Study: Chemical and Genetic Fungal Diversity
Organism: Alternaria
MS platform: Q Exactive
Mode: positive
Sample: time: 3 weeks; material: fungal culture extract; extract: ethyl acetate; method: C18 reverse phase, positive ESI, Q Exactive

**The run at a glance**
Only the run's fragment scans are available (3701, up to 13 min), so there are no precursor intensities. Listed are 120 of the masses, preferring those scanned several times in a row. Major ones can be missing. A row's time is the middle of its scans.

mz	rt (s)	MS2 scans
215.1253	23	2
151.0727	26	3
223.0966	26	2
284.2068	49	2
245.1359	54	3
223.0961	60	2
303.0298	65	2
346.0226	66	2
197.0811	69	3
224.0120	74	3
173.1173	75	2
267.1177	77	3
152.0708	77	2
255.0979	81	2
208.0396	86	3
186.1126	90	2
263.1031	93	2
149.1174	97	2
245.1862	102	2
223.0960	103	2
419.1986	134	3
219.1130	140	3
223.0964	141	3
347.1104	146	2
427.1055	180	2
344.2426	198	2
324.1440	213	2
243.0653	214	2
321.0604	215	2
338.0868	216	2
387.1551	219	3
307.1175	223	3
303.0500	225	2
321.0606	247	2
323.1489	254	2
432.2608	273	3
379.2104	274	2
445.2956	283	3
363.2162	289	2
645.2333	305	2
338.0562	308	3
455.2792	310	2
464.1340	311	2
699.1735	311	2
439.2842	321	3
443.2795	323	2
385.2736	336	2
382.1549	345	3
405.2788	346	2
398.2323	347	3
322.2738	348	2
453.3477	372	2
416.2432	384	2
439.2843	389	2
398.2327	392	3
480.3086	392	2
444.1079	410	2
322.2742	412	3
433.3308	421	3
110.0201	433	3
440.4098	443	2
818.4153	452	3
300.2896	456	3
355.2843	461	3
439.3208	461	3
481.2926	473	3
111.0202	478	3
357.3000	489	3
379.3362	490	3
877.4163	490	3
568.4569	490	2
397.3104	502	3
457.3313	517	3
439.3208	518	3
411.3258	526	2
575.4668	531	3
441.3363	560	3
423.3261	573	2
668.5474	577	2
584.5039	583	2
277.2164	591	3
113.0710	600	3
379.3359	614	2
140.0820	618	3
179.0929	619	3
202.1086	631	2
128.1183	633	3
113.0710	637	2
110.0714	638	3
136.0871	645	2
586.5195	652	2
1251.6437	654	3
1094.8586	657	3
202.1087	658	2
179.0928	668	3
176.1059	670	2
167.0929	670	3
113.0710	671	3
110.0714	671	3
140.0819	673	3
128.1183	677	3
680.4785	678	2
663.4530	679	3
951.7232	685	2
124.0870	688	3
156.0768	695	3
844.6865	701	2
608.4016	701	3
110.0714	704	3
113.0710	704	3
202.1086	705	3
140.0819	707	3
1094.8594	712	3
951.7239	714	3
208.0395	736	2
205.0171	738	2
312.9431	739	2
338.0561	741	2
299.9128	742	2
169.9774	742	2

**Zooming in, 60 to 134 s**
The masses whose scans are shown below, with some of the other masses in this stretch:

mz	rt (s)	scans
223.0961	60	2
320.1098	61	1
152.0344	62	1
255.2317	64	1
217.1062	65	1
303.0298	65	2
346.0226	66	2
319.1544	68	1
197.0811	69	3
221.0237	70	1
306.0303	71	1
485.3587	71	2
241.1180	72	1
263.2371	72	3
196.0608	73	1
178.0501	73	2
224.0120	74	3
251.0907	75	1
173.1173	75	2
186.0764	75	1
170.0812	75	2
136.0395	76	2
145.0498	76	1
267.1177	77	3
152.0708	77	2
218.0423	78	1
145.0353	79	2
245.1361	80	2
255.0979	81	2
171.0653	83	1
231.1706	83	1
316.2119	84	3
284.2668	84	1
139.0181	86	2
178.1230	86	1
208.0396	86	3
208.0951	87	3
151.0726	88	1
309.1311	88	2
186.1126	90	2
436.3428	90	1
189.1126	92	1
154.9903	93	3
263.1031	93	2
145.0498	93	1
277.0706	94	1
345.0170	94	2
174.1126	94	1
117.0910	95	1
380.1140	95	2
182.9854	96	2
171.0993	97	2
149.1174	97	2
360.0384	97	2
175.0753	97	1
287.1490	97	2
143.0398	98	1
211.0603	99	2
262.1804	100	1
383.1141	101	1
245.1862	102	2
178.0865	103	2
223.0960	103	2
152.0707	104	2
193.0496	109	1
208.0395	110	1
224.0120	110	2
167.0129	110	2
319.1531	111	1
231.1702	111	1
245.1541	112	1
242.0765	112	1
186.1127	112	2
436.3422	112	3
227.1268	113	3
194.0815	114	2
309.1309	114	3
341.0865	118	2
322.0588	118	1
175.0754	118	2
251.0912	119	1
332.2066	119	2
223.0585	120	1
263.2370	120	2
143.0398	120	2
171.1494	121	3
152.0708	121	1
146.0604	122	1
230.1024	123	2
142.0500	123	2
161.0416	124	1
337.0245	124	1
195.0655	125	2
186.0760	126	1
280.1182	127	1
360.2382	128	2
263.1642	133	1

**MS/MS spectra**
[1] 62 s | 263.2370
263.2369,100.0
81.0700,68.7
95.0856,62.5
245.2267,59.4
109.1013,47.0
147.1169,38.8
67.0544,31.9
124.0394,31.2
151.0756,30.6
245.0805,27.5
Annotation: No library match. Formula: undetermined. Neutral losses: H2O to 245.2267. Fragments with one fitting formula: 147.1169 C11H15+, 109.1013 C8H13+, 95.0856 C7H11+, 81.0700 C6H9+, 67.0544 C5H7+.

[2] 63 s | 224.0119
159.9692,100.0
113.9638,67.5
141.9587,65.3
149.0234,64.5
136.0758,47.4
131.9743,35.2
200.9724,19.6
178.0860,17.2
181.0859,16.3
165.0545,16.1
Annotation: Likely iron adduct ion: FeC7H10N3O2+.

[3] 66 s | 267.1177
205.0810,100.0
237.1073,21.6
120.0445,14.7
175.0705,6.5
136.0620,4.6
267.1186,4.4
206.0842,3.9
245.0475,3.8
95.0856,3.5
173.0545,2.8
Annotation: Ion C8H16N6NaO3+, likely [M+Na]+ of C8H16N6O3; structure open.
Peaks:
m/z 136.0620 C5H6N5+
m/z 205.0810 C6H10N6NaO+
m/z 237.1073 C7H14N6NaO2+
m/z 267.1186 precursor
Chance of each structure for C8H16N6O3 [M+Na]+:
47% COCN(COC)c1nc(N)nc(NCO)n1
10% COCNc1nc(NCO)nc(NCOC)n1
5% COCNc1nc(N)nc(N(CO)COC)n1
38% other

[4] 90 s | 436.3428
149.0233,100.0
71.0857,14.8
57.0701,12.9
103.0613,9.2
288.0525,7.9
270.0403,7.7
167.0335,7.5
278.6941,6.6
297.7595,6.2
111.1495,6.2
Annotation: Ion C26H46NO4+, likely [M+NH4]+ of C26H42O4; structure open.
Peaks:
m/z 57.0701 C4H9+
m/z 71.0857 C5H11+
m/z 149.0233 C8H5O3+
m/z 167.0335 C8H7O4+
Chance of each structure for C26H42O4 [M+NH4]+:
13% Dinonyl phthalate, CCCCCCCCCOC(=O)c1ccccc1C(=O)OCCCCCCCCC
4% Di(2,6-dimethyl-4-heptyl) phthalate, CC(C)CC(CC(C)C)OC(=O)c1ccccc1C(=O)OC(CC(C)C)CC(C)C
83% other

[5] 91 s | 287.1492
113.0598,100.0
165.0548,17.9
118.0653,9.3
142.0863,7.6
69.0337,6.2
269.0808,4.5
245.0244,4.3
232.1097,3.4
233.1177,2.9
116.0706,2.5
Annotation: Tentatively C=C(C)C(=O)OCCOCCOCCOC(=O)C(=C)C (C14H22O6, [M+H]+). This scan alone may not settle the call.
Peaks:
m/z 69.0337 C4H5O+
m/z 113.0598 C6H9O2+
Chance of each structure for C14H22O6 [M+H]+:
59% C=C(C)C(=O)OCCOCCOCCOC(=O)C(=C)C
41% other

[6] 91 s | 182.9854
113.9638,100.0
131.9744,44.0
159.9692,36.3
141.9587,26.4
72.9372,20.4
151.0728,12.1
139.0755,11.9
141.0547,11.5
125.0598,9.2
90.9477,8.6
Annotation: Reads as inorganic or metal-containing ion.

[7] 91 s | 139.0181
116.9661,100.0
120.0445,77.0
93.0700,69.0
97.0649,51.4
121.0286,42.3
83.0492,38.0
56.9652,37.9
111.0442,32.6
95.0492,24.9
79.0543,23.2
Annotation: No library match. Formula: undetermined.

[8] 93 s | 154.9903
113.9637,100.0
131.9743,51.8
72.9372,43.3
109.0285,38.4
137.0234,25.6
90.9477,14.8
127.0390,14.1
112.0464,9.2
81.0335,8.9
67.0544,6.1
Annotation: Likely iron adduct ion: FeC4H7N2O+.

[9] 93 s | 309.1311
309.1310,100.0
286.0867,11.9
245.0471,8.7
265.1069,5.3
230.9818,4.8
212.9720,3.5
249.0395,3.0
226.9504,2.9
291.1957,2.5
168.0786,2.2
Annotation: Ion formula C14H22NaO6+; adduct and structure open. This ion alone may not settle the call.

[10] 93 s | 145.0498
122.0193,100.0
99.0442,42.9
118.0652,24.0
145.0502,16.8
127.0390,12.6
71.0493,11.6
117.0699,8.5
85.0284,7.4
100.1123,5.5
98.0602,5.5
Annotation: Ion formula C6H9O4+; adduct and structure open.

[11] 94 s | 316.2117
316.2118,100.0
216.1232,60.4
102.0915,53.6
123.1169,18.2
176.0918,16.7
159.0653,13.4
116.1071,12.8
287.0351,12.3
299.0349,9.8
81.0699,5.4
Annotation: Tentatively COC(=O)CCC(=O)OCCN1C(C)(C)CC(O)CC1(C)C (C16H29NO5, [M+H]+).
Peaks:
m/z 81.0699 C6H9+
m/z 102.0915 C5H12NO+
m/z 116.1071 C6H14NO+
m/z 123.1169 C9H15+
m/z 159.0653 C7H11O4+
m/z 176.0918 C7H14NO4+
m/z 216.1232 C10H18NO4+
m/z 316.2118 precursor
Chance of each structure for C16H29NO5 [M+H]+:
59% COC(=O)CCC(=O)OCCN1C(C)(C)CC(O)CC1(C)C
7% C=C(CC(=O)OC)OOCCN1C(C)(C)CC(O)CC1(C)C
5% COC(=O)CCC(=O)OCCN1C(C)(C)CCC(O)C1(C)C
29% other

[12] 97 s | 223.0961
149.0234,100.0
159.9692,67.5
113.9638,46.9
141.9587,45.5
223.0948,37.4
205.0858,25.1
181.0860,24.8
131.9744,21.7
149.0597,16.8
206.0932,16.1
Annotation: Ion C12H15O4+, likely [M+H]+ of C12H14O4; structure open.

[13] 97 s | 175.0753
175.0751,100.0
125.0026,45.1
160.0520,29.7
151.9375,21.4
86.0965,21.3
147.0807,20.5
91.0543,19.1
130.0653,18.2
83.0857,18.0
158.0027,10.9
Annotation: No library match. Formula: undetermined. Neutral losses: CO to 147.0807. Fragments with one fitting formula: 130.0653 C9H8N+, 91.0543 C7H7+, 86.0965 C5H12N+.

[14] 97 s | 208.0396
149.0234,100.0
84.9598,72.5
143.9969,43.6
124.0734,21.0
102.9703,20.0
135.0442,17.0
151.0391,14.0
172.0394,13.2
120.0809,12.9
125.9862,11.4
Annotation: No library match. Formula: undetermined.

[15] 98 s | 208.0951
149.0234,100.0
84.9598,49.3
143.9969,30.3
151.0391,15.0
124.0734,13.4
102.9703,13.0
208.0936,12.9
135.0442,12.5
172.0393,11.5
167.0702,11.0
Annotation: Tentative composition C9H15NNaO3+. The call may need more than this one scan. Some main peaks are unassigned, so the spectrum may be mixed.

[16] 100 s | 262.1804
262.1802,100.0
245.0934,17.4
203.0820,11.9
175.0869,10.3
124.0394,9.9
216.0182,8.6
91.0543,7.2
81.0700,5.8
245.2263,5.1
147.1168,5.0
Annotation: Ion formula C16H24NO2+; adduct and structure open. This scan alone may not settle the call.
Peaks:
m/z 81.0700 C6H9+
m/z 91.0543 C7H7+
m/z 124.0394 C6H6NO2+
m/z 147.1168 C11H15+
m/z 262.1802 precursor

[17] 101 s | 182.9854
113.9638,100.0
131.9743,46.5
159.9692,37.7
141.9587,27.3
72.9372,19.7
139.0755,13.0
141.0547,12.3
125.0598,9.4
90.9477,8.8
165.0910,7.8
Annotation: Reads as inorganic or metal-containing ion.

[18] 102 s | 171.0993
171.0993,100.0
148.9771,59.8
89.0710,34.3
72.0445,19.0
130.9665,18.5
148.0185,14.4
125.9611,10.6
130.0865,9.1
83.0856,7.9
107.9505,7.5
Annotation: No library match. Formula: undetermined. Fragments with one fitting formula: 130.0865 C6H12NO2+.

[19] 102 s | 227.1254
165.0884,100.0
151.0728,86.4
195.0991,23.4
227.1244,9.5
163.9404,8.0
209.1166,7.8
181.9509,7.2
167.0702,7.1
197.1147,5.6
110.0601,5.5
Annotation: Tentative composition C10H20NaO4+. The call may need more than this one scan.
Peaks:
m/z 151.0728 C7H12NaO2+
m/z 165.0884 C8H14NaO2+
m/z 195.0991 C9H16NaO3+
m/z 197.1147 C9H18NaO3+
m/z 227.1244 precursor

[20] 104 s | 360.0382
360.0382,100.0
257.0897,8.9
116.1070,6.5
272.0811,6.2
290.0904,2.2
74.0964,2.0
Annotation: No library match. Formula: undetermined. Fragments with one fitting formula: 116.1070 C6H14NO+, 74.0964 C4H12N+.

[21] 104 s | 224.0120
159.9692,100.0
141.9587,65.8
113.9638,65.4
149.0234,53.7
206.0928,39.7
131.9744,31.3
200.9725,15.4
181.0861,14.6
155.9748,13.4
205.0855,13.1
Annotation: Likely iron adduct ion: FeC7H10N3O2+.

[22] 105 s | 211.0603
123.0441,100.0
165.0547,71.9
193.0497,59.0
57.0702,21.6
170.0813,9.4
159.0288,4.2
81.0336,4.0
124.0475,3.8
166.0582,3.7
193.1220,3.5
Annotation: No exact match. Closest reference: ethyl 2-(2-acetyl-3,5-dihydroxyphenyl)acetate, CCOC(=O)Cc1cc(O)cc(O)c1C(C)=O ([M+H]+ 239.0914), shifted by -28.0313 (-C2H4). So [M+H]+ of C10H10O5. Treat the relationship as a lead only.
Peaks:
m/z 81.0336 C5H5O+
m/z 123.0441 C7H7O2+
m/z 165.0547 C9H9O3+
m/z 193.0497 C10H9O4+

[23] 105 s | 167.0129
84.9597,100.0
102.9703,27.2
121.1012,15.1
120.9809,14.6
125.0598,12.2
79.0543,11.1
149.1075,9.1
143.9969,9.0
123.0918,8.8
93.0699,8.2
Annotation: Likely calcium adduct ion: CaC5H7N2O2+. This scan alone may not settle the call.

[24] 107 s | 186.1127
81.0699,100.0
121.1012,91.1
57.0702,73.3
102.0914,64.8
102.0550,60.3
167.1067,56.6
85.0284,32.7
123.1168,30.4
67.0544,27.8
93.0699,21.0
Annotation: Ion C9H16NO3+, likely [M+H]+ of C9H15NO3; structure open. This scan alone may not settle the call.
Peaks:
m/z 57.0702 C4H9+
m/z 67.0544 C5H7+
m/z 81.0699 C6H9+
m/z 85.0284 C4H5O2+
m/z 93.0699 C7H9+
m/z 102.0550 C4H8NO2+
m/z 102.0914 C5H12NO+
Chance of each structure for C9H15NO3 [M+H]+:
6% CC(=O)CC(=O)NC(=O)CC(C)C (in silico)
5% 2-methyl-N-(3-oxobutanoyl)butanamide, CCC(C)C(=O)NC(=O)CC(C)=O
4% N-(3-oxobutanoyl)pentanamide, CCCCC(=O)NC(=O)CC(C)=O
85% other

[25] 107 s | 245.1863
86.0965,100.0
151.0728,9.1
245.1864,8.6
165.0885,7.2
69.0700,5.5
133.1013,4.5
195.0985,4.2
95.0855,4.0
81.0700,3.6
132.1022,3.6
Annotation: [M+H]+ of C12H24N2O3; probably H-Leu-Ile-OH, CCC(C)C(NC(=O)C(N)CC(C)C)C(=O)O or a near isomer.
Peaks:
m/z 69.0700 C5H9+
m/z 86.0965 C5H12N+
m/z 95.0855 C7H11+
m/z 133.1013 C10H13+
m/z 245.1864 precursor
Chance of each structure for C12H24N2O3 [M+H]+:
9% H-Leu-Ile-OH, CCC(C)C(NC(=O)C(N)CC(C)C)C(=O)O
5% Leucylleucine, CC(C)CC(N)C(=O)NC(CC(C)C)C(=O)O
5% H-Ile-Leu-OH, CCC(C)C(N)C(=O)NC(CC(C)C)C(=O)O
4% Isoleucylisoleucine, CCC(C)C(N)C(=O)NC(C(=O)O)C(C)CC
77% other

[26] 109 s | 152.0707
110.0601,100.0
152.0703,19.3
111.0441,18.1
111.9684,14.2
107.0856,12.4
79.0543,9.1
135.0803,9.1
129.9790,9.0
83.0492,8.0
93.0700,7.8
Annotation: Ion C8H10NO2+, likely [M+H]+ of C8H9NO2; structure open.
Peaks:
m/z 79.0543 C6H7+
m/z 83.0492 C5H7O+
m/z 93.0700 C7H9+
m/z 110.0601 C6H8NO+
m/z 111.0441 C6H7O2+
m/z 152.0703 precursor
Chance of each structure for C8H9NO2 [M+H]+:
30% Acetaminophen, CC(=O)Nc1ccc(O)cc1
17% 3-Acetamidophenol, CC(=O)Nc1cccc(O)c1
53% other

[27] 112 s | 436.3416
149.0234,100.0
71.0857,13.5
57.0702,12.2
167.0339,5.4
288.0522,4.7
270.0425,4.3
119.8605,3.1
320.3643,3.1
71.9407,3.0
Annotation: Ion C26H46NO4+, likely [M+NH4]+ of C26H42O4; structure open. Likely class: Benzene and substituted derivatives.
Peaks:
m/z 57.0702 C4H9+
m/z 71.0857 C5H11+
m/z 149.0234 C8H5O3+
m/z 167.0339 C8H7O4+
Chance of each structure for C26H42O4 [M+NH4]+:
11% Dinonyl phthalate, CCCCCCCCCOC(=O)c1ccccc1C(=O)OCCCCCCCCC
5% Octyl decyl phthalate, CCCCCCCCCCOC(=O)c1ccccc1C(=O)OCCCCCCCC
4% 1-O-heptyl 2-O-undecyl benzene-1,2-dicarboxylate, CCCCCCCCCCCOC(=O)c1ccccc1C(=O)OCCCCCCC
3% bis(2-ethylheptyl) benzene-1,2-dicarboxylate, CCCCCC(CC)COC(=O)c1ccccc1C(=O)OCC(CC)CCCCC
77% other

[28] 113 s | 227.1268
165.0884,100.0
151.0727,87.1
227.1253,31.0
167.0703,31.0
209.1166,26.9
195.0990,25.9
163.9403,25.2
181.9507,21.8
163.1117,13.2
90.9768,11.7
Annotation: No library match. Formula: undetermined. Neutral losses: H2O to 209.1166, CH2O2 + H2O to 163.1117. Fragments with one fitting formula: 167.0703 C9H11O3+, 163.1117 C11H15O+.

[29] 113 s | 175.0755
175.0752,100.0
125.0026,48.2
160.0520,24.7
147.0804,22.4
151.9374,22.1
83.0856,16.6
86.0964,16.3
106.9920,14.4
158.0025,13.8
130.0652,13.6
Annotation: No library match. Formula: undetermined. Neutral losses: CO to 147.0804. Fragments with one fitting formula: 130.0652 C9H8N+, 86.0964 C5H12N+.

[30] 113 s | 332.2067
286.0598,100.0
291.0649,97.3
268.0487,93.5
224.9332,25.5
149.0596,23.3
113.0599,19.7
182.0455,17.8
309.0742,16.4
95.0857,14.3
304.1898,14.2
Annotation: Tentative composition C16H30NO6+. This scan alone may not settle the call. Some main peaks are unassigned, so the spectrum may be mixed.

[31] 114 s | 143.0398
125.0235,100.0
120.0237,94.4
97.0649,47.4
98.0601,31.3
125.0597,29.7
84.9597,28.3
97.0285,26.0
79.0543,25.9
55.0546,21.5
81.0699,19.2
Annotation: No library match. Formula: undetermined. Fragments with one fitting formula: 98.0601 C5H8NO+, 97.0649 C6H9O+, 81.0699 C6H9+, 79.0543 C6H7+.

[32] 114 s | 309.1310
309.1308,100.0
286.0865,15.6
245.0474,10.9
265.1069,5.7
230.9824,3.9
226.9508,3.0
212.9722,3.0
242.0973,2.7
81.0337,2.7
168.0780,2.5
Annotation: Ion formula C14H22NaO6+; adduct and structure open. This scan alone may not settle the call.

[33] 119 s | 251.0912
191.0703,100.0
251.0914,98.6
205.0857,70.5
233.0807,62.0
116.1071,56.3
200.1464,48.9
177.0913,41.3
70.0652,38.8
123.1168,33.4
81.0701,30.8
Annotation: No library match. Formula: undetermined. Neutral losses: H2O to 233.0807, CH2O2 to 205.0857, C2H4O2 to 191.0703, C2H2O3 to 177.0913. Fragments with one fitting formula: 116.1071 C6H14NO+, 81.0701 C6H9+, 70.0652 C4H8N+.

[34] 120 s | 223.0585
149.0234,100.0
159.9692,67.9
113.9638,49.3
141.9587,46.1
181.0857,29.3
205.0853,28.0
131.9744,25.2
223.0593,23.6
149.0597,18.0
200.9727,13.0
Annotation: Tentative composition C9H12NaO5+. This ion alone may not settle the call. Some main peaks are unassigned, so the spectrum may be mixed.

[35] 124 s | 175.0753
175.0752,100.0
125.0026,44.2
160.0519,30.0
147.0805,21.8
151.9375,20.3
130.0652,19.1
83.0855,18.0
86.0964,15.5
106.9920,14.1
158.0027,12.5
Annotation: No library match. Formula: undetermined. Neutral losses: CO to 147.0805. Fragments with one fitting formula: 130.0652 C9H8N+, 86.0964 C5H12N+.

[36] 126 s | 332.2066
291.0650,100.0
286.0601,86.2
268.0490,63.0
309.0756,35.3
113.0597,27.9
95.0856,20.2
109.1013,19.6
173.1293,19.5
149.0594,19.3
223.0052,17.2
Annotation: Tentative composition C16H30NO6+. This scan alone may not settle the call. Some main peaks are unassigned, so the spectrum may be mixed.

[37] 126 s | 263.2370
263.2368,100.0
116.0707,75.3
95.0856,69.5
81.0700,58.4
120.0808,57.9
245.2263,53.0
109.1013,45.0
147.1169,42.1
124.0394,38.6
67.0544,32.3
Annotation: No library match. Formula: undetermined. Neutral losses: H2O to 245.2263. Fragments with one fitting formula: 147.1169 C11H15+, 109.1013 C8H13+, 95.0856 C7H11+, 81.0700 C6H9+, 67.0544 C5H7+.

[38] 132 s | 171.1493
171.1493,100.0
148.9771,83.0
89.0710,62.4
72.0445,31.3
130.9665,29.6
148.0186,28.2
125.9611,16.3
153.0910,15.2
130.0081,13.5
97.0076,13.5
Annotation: Tentative composition C9H19N2O+.

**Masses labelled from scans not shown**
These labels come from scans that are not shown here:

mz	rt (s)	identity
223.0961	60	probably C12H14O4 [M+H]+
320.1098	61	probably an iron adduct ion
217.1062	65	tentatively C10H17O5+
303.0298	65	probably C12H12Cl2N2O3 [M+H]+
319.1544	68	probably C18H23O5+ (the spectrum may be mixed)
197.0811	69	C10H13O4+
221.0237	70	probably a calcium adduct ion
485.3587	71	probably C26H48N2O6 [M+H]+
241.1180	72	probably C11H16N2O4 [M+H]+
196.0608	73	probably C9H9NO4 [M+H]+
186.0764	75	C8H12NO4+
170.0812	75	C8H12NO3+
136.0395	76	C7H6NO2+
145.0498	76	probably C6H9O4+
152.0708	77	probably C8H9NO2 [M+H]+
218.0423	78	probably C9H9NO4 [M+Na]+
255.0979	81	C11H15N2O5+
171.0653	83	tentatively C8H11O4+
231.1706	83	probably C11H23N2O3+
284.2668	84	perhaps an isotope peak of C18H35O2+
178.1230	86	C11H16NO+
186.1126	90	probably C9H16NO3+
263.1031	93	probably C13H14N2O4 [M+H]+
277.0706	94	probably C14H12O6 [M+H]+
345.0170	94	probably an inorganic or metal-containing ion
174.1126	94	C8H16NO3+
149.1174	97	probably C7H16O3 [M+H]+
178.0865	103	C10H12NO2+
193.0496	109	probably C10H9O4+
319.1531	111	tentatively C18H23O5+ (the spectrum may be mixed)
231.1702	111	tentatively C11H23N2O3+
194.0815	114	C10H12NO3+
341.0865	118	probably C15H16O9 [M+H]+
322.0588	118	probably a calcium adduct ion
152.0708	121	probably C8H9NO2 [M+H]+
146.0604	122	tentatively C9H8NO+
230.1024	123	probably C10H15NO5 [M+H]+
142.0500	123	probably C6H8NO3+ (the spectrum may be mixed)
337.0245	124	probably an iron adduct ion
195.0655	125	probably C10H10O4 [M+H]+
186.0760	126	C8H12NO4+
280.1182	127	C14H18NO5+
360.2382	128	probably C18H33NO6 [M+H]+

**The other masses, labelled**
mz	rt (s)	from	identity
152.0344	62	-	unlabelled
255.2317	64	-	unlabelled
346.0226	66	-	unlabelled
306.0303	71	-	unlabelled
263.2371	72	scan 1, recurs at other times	unlabelled (perhaps background, or a peak's tail)
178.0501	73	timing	probably [M+H-H2O]+ of the molecule that gives 196.0608 (C9H9NO4)
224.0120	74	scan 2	probably an iron adduct ion
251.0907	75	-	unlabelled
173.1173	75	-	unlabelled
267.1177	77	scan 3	probably C8H16N6O3 [M+Na]+
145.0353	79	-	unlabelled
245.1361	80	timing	probably [M+H]+ of the molecule that gives 267.1177 (C8H16N6O3)
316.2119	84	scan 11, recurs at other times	tentatively COC(=O)CCC(=O)OCCN1C(C)(C)CC(O)CC1(C)C, C16H29NO5 [M+H]+, usually a lab contaminant (perhaps background, or a peak's tail)
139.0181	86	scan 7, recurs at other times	unlabelled (perhaps background, or a peak's tail)
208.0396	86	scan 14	unlabelled
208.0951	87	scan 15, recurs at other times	tentatively C9H15NNaO3+ (the spectrum may be mixed) (perhaps background, or a peak's tail)
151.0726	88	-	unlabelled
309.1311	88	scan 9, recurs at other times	probably C14H22NaO6+ (perhaps background, or a peak's tail)
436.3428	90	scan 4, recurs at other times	probably C26H42O4 [M+NH4]+ (perhaps background, or a peak's tail)
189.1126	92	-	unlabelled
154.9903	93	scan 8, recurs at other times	probably an iron adduct ion (perhaps background, or a peak's tail)
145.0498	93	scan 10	probably C6H9O4+
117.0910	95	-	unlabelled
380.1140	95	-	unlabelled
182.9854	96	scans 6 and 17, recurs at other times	probably an inorganic or metal-containing ion (perhaps background, or a peak's tail)
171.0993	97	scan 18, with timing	probably [M+Na]+ of the molecule that gives 149.1174 (C7H16O3)
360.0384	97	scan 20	unlabelled
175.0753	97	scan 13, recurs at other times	unlabelled (perhaps background, or a peak's tail)
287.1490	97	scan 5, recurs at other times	tentatively C=C(C)C(=O)OCCOCCOCCOC(=O)C(=C)C, C14H22O6 [M+H]+, usually a lab contaminant (perhaps background, or a peak's tail)
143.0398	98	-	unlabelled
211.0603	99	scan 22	probably C10H10O5 [M+H]+
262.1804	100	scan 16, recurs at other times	probably C16H24NO2+ (perhaps background, or a peak's tail)
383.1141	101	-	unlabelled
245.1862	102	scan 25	likely H-Leu-Ile-OH or an isomer, C12H24N2O3 [M+H]+
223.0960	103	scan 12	probably C12H14O4 [M+H]+
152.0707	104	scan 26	probably C8H9NO2 [M+H]+
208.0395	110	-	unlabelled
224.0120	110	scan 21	probably an iron adduct ion
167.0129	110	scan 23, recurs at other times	probably a calcium adduct ion (perhaps background, or a peak's tail)
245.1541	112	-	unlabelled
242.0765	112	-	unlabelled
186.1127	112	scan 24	probably C9H15NO3 [M+H]+
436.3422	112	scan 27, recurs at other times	probably C26H42O4 [M+NH4]+ (perhaps background, or a peak's tail)
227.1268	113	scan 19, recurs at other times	tentatively C10H20NaO4+ (perhaps background, or a peak's tail)
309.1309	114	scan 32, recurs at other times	probably C14H22NaO6+ (perhaps background, or a peak's tail)
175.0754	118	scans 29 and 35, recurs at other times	unlabelled (perhaps background, or a peak's tail)
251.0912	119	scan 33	unlabelled
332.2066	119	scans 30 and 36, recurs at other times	tentatively C16H30NO6+ (the spectrum may be mixed) (perhaps background, or a peak's tail)
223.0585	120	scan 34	tentatively C9H12NaO5+ (the spectrum may be mixed)
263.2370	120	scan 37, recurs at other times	unlabelled (perhaps background, or a peak's tail)
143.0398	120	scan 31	unlabelled
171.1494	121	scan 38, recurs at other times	tentatively C9H19N2O+ (perhaps background, or a peak's tail)
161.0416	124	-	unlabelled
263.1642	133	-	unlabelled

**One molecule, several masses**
- At 73 s, 2 masses probably come from one molecule, C9H9NO4: 196.0608 [M+H]+ and 178.0501 [M+H-H2O]+.
- At 77 s, 2 masses probably come from one molecule, C8H16N6O3: 267.1177 [M+Na]+ and 245.1361 [M+H]+.
- At 97 s, 2 masses probably come from one molecule, C7H16O3: 149.1174 [M+H]+ and 171.0993 [M+Na]+.